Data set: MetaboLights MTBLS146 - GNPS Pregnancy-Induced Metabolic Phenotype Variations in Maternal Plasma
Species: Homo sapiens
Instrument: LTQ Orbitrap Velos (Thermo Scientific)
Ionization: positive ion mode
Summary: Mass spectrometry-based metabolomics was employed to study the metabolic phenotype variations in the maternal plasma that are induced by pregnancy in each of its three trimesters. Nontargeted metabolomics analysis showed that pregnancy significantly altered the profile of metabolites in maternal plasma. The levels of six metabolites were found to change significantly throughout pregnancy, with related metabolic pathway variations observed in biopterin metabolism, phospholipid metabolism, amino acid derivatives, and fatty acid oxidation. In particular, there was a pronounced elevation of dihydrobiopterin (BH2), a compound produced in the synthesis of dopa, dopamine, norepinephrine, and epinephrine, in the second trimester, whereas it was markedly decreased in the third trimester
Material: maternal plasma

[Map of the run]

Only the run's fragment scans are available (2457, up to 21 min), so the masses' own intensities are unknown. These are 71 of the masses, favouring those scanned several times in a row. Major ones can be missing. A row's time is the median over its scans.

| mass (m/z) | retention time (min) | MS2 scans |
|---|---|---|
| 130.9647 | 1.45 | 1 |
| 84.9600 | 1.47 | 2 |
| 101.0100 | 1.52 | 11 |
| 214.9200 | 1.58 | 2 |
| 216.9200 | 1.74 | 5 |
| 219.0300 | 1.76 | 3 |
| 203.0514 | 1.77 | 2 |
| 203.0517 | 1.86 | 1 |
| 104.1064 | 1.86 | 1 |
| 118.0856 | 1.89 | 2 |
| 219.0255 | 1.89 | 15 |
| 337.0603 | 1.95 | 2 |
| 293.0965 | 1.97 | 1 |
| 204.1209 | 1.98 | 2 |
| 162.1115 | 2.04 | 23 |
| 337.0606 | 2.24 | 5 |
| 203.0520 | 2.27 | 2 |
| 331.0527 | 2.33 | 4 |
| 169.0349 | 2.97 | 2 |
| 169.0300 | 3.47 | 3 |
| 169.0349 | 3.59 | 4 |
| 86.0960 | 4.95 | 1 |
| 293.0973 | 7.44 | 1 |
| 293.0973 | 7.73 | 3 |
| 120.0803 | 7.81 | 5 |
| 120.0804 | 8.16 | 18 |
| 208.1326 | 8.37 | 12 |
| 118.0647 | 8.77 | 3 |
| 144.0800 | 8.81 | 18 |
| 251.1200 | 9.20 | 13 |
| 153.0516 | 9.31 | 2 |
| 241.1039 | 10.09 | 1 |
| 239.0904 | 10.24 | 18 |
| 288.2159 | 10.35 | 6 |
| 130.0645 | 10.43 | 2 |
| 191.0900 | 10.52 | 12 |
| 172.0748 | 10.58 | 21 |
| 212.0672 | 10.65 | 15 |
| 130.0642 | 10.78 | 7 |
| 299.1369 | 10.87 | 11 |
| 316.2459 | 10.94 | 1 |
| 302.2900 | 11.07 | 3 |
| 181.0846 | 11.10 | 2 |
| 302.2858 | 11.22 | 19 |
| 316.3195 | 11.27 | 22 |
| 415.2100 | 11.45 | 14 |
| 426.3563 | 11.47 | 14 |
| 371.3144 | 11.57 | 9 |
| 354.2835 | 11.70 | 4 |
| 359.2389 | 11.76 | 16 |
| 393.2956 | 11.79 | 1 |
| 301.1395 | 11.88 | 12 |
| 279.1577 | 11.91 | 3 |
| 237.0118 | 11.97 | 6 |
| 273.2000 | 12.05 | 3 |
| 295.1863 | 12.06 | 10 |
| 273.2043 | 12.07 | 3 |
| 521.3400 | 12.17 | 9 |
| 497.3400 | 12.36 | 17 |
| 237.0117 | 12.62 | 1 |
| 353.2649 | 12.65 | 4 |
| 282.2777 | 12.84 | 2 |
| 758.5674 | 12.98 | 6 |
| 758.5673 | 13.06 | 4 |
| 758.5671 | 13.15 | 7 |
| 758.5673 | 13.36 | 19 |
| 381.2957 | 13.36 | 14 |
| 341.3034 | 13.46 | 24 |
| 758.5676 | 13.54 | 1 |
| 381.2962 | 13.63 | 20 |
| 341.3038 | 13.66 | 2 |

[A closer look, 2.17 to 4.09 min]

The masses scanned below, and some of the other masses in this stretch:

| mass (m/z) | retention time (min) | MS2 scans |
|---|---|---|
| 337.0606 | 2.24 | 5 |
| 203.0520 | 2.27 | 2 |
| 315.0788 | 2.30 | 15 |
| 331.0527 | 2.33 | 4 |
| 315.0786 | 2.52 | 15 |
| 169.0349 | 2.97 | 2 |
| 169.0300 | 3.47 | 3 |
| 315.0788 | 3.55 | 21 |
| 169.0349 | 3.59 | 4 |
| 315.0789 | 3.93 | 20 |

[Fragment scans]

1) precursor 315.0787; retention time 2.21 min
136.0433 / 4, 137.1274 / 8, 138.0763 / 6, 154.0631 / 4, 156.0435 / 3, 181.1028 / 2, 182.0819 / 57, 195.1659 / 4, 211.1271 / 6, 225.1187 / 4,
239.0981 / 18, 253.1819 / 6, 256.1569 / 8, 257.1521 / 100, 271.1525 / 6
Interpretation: Tentative composition C10H16N2NaO8+. A better scan would help confirm this. Some main peaks are unassigned, so the spectrum may be mixed.

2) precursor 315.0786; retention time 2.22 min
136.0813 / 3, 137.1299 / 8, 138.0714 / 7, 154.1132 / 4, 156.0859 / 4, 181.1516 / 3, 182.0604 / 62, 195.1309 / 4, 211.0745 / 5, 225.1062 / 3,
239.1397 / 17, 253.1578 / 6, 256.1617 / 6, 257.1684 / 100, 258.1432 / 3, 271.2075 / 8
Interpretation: Tentative composition C10H16N2NaO8+. A better scan would help confirm this. Some main peaks are unassigned, so the spectrum may be mixed.

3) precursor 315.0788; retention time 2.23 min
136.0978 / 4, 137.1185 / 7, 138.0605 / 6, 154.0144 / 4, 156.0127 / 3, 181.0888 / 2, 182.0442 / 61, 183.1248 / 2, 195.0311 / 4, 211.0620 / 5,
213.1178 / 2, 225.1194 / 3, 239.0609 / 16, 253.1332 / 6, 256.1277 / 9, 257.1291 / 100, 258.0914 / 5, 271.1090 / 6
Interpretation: Tentative composition C10H16N2NaO8+. A better scan would help confirm this. Some main peaks are unassigned, so the spectrum may be mixed.

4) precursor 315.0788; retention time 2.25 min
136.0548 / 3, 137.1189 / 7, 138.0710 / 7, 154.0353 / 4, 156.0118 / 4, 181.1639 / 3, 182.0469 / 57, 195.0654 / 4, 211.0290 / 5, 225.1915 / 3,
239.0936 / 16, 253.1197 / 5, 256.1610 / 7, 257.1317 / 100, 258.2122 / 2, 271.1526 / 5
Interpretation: Tentative composition C10H16N2NaO8+. Some main peaks are unassigned, so the spectrum may be mixed.

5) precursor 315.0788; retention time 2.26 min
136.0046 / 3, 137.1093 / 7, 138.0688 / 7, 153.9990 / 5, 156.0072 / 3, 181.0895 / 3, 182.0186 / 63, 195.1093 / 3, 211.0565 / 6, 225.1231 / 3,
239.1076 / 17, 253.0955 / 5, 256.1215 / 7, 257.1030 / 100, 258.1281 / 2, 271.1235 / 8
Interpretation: Tentative composition C10H16N2NaO8+. A better scan would help confirm this. Some main peaks are unassigned, so the spectrum may be mixed.

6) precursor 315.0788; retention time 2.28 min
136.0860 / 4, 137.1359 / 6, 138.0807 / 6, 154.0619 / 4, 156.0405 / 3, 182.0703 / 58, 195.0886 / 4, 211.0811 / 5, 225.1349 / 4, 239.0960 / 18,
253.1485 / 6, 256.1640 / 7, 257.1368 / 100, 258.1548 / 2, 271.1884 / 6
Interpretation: Tentative composition C10H16N2NaO8+. A better scan would help confirm this. Some main peaks are unassigned, so the spectrum may be mixed.

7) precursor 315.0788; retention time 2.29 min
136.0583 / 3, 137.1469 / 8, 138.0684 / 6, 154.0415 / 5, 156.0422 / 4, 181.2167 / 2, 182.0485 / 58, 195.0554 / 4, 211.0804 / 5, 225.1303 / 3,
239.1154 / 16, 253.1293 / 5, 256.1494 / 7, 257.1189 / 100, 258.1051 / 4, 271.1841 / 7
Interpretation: Tentative composition C10H16N2NaO8+. A better scan would help confirm this. Some main peaks are unassigned, so the spectrum may be mixed.

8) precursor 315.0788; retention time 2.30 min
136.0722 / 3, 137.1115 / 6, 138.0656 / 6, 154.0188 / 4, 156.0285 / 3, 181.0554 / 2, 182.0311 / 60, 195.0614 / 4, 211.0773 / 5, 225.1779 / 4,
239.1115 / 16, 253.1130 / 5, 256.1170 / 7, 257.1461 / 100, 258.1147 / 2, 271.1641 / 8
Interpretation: The ion is C10H16N2NaO8+. A better scan would help confirm this. Some main peaks are unassigned, so the spectrum may be mixed.

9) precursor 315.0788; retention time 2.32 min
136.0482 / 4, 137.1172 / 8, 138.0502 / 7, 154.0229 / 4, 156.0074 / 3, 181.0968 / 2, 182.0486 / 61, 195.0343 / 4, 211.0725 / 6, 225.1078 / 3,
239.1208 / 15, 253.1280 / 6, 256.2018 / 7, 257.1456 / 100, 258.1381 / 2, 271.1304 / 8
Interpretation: Tentative composition C10H16N2NaO8+. A better scan would help confirm this. Some main peaks are unassigned, so the spectrum may be mixed.

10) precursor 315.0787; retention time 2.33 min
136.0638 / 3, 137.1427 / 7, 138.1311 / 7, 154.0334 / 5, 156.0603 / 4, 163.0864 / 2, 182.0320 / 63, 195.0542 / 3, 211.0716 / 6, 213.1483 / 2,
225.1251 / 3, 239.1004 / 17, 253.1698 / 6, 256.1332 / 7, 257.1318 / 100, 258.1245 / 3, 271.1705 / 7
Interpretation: The ion is C10H16N2NaO8+. A better scan would help confirm this. Some main peaks are unassigned, so the spectrum may be mixed.

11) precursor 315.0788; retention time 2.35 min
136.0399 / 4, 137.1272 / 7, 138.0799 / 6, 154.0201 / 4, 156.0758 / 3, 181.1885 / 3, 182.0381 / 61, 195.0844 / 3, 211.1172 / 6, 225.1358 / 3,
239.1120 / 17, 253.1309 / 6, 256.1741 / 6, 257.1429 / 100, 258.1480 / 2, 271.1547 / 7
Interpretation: Tentative composition C10H16N2NaO8+. A better scan would help confirm this. Some main peaks are unassigned, so the spectrum may be mixed.

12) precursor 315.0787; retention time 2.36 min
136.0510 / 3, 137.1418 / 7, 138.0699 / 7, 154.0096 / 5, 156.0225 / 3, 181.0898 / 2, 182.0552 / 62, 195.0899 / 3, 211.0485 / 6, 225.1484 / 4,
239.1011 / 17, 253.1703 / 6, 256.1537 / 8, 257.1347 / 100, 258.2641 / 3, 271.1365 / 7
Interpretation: Tentative composition C10H16N2NaO8+. A better scan would help confirm this. Some main peaks are unassigned, so the spectrum may be mixed.

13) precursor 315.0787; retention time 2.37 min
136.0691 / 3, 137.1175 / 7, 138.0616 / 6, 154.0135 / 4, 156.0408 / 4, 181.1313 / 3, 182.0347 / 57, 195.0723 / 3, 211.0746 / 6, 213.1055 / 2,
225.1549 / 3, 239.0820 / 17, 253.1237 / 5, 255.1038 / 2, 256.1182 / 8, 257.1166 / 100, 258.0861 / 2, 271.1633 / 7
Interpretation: Tentative composition C10H16N2NaO8+. A better scan would help confirm this. Some main peaks are unassigned, so the spectrum may be mixed.

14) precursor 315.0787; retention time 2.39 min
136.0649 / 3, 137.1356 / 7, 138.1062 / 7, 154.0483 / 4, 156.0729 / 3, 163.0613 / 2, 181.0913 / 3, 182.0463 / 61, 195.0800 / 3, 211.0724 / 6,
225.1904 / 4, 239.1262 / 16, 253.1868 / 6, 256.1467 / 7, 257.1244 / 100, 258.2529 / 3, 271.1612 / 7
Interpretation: Tentative composition C10H16N2NaO8+. A better scan would help confirm this. Some main peaks are unassigned, so the spectrum may be mixed.

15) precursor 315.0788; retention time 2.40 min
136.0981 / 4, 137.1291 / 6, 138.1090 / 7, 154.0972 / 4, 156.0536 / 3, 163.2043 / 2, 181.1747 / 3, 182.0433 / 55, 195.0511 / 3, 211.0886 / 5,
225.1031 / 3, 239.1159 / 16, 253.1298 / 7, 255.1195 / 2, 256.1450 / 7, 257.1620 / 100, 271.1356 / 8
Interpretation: Tentative composition C10H16N2NaO8+. A better scan would help confirm this. Some main peaks are unassigned, so the spectrum may be mixed.

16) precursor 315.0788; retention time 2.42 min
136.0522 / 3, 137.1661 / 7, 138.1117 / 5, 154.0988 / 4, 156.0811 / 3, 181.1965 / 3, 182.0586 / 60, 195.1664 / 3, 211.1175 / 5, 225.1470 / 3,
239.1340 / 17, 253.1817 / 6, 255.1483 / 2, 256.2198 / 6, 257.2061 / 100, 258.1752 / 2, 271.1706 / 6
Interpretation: Tentative composition C10H16N2NaO8+. A better scan would help confirm this. Some main peaks are unassigned, so the spectrum may be mixed.

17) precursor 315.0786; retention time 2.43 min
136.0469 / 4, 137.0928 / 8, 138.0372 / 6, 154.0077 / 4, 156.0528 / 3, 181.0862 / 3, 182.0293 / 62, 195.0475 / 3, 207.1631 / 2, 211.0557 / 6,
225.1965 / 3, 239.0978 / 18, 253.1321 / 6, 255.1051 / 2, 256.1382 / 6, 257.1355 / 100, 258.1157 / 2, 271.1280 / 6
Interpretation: Tentative composition C10H16N2NaO8+. A better scan would help confirm this. Some main peaks are unassigned, so the spectrum may be mixed.

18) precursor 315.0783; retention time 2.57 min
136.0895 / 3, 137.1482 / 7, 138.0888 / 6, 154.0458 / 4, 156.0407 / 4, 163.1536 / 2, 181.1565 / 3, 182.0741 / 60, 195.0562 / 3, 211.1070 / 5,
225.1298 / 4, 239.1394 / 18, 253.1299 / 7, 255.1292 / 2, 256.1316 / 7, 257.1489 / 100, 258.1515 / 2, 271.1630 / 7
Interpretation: Tentative composition C10H16N2NaO8+. A better scan would help confirm this. Some main peaks are unassigned, so the spectrum may be mixed.

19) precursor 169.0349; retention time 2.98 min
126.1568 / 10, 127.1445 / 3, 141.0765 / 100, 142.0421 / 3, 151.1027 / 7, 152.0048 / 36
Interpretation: Tentative composition C5H5N4O3+. A better scan would help confirm this. Some main peaks are unassigned, so the spectrum may be mixed.

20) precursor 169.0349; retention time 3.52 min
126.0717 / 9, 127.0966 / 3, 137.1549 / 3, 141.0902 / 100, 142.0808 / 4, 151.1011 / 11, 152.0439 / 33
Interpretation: The ion is C5H5N4O3+. A better scan would help confirm this. Some main peaks are unassigned, so the spectrum may be mixed.

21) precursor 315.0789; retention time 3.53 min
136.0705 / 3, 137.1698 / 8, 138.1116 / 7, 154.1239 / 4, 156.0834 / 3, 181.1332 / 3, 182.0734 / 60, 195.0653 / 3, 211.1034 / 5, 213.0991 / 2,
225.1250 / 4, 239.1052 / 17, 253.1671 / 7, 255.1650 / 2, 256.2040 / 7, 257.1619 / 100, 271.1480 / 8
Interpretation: Tentative composition C10H16N2NaO8+. A better scan would help confirm this. Some main peaks are unassigned, so the spectrum may be mixed.

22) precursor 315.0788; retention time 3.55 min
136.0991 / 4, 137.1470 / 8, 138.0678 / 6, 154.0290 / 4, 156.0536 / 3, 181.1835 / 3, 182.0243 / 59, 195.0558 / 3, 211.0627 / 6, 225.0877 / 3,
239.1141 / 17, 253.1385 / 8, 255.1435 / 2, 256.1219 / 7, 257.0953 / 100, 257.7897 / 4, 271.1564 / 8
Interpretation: Tentative composition C10H16N2NaO8+. A better scan would help confirm this. Some main peaks are unassigned, so the spectrum may be mixed.

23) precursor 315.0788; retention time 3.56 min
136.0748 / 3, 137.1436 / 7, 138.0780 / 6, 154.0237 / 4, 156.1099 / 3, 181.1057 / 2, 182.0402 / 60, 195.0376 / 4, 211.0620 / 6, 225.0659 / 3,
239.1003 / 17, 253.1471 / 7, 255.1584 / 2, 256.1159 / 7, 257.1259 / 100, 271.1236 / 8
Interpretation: Tentative composition C10H16N2NaO8+. A better scan would help confirm this. Some main peaks are unassigned, so the spectrum may be mixed.

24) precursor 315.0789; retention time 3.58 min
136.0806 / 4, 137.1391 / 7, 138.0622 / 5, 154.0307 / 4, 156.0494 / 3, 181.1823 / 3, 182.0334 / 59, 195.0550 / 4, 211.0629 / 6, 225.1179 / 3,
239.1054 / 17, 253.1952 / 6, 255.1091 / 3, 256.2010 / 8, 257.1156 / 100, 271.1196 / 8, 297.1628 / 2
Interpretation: Tentative composition C10H16N2NaO8+. A better scan would help confirm this. Some main peaks are unassigned, so the spectrum may be mixed.

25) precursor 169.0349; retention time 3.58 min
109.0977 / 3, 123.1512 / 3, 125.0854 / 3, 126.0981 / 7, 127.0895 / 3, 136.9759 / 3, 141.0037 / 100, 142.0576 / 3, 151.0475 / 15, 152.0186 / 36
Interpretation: [M+H]+ of C5H4N4O3, probably Uric acid, O=c1[nH]c(=O)c2[nH]c(O)nc2[nH]1. A better scan would help confirm this.
Possible structures for C5H4N4O3 [M+H]+ (probability):
- Uric acid, O=c1[nH]c(=O)c2[nH]c(O)nc2[nH]1 0.79
- something else 0.21

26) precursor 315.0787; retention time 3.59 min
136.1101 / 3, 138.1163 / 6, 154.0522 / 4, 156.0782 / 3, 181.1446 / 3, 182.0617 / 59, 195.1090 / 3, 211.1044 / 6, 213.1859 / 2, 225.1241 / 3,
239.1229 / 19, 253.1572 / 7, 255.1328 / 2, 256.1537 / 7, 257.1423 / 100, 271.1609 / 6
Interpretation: The ion is C10H16N2NaO8+. A better scan would help confirm this. Some main peaks are unassigned, so the spectrum may be mixed.

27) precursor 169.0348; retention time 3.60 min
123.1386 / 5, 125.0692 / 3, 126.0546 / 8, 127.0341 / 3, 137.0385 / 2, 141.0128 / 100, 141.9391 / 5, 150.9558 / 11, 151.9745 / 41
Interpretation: Tentative composition C5H5N4O3+. A better scan would help confirm this. Some main peaks are unassigned, so the spectrum may be mixed.

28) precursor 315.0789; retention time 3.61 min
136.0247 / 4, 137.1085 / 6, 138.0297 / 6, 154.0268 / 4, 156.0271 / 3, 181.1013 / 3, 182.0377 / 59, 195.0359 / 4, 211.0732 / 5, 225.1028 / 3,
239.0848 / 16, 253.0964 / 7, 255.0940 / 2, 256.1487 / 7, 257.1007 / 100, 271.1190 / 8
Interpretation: The ion is C10H16N2NaO8+. A better scan would help confirm this. Some main peaks are unassigned, so the spectrum may be mixed.

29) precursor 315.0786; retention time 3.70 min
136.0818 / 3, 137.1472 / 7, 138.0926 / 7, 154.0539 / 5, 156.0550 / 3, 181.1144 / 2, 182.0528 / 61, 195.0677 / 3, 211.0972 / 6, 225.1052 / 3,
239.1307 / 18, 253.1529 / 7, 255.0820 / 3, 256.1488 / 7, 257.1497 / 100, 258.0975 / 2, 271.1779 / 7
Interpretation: Tentative composition C10H16N2NaO8+. A better scan would help confirm this. Some main peaks are unassigned, so the spectrum may be mixed.

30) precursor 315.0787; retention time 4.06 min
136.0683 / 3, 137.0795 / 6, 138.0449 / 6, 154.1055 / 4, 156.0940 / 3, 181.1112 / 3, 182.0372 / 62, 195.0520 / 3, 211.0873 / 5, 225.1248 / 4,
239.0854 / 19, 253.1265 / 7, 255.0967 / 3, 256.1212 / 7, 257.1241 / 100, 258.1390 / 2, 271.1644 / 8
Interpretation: Tentative composition C10H16N2NaO8+. A better scan would help confirm this. Some main peaks are unassigned, so the spectrum may be mixed.

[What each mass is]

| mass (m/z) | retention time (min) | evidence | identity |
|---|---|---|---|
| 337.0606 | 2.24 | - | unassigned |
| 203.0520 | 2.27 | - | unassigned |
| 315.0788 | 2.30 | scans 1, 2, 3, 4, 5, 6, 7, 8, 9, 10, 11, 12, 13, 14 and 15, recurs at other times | tentatively C10H16N2NaO8+ (the spectrum may be mixed) (perhaps background, or a peak's tail) |
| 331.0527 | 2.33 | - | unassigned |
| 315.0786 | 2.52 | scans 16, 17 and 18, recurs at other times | tentatively C10H16N2NaO8+ (the spectrum may be mixed) (perhaps background, or a peak's tail) |
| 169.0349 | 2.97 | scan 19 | tentatively C5H5N4O3+ (the spectrum may be mixed) |
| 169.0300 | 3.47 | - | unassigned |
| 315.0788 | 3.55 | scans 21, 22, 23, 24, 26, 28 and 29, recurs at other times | tentatively C10H16N2NaO8+ (the spectrum may be mixed) (perhaps background, or a peak's tail) |
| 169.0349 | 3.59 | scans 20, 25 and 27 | likely Uric acid, C5H4N4O3 [M+H]+ |
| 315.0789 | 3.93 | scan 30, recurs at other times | tentatively C10H16N2NaO8+ (the spectrum may be mixed) (perhaps background, or a peak's tail) |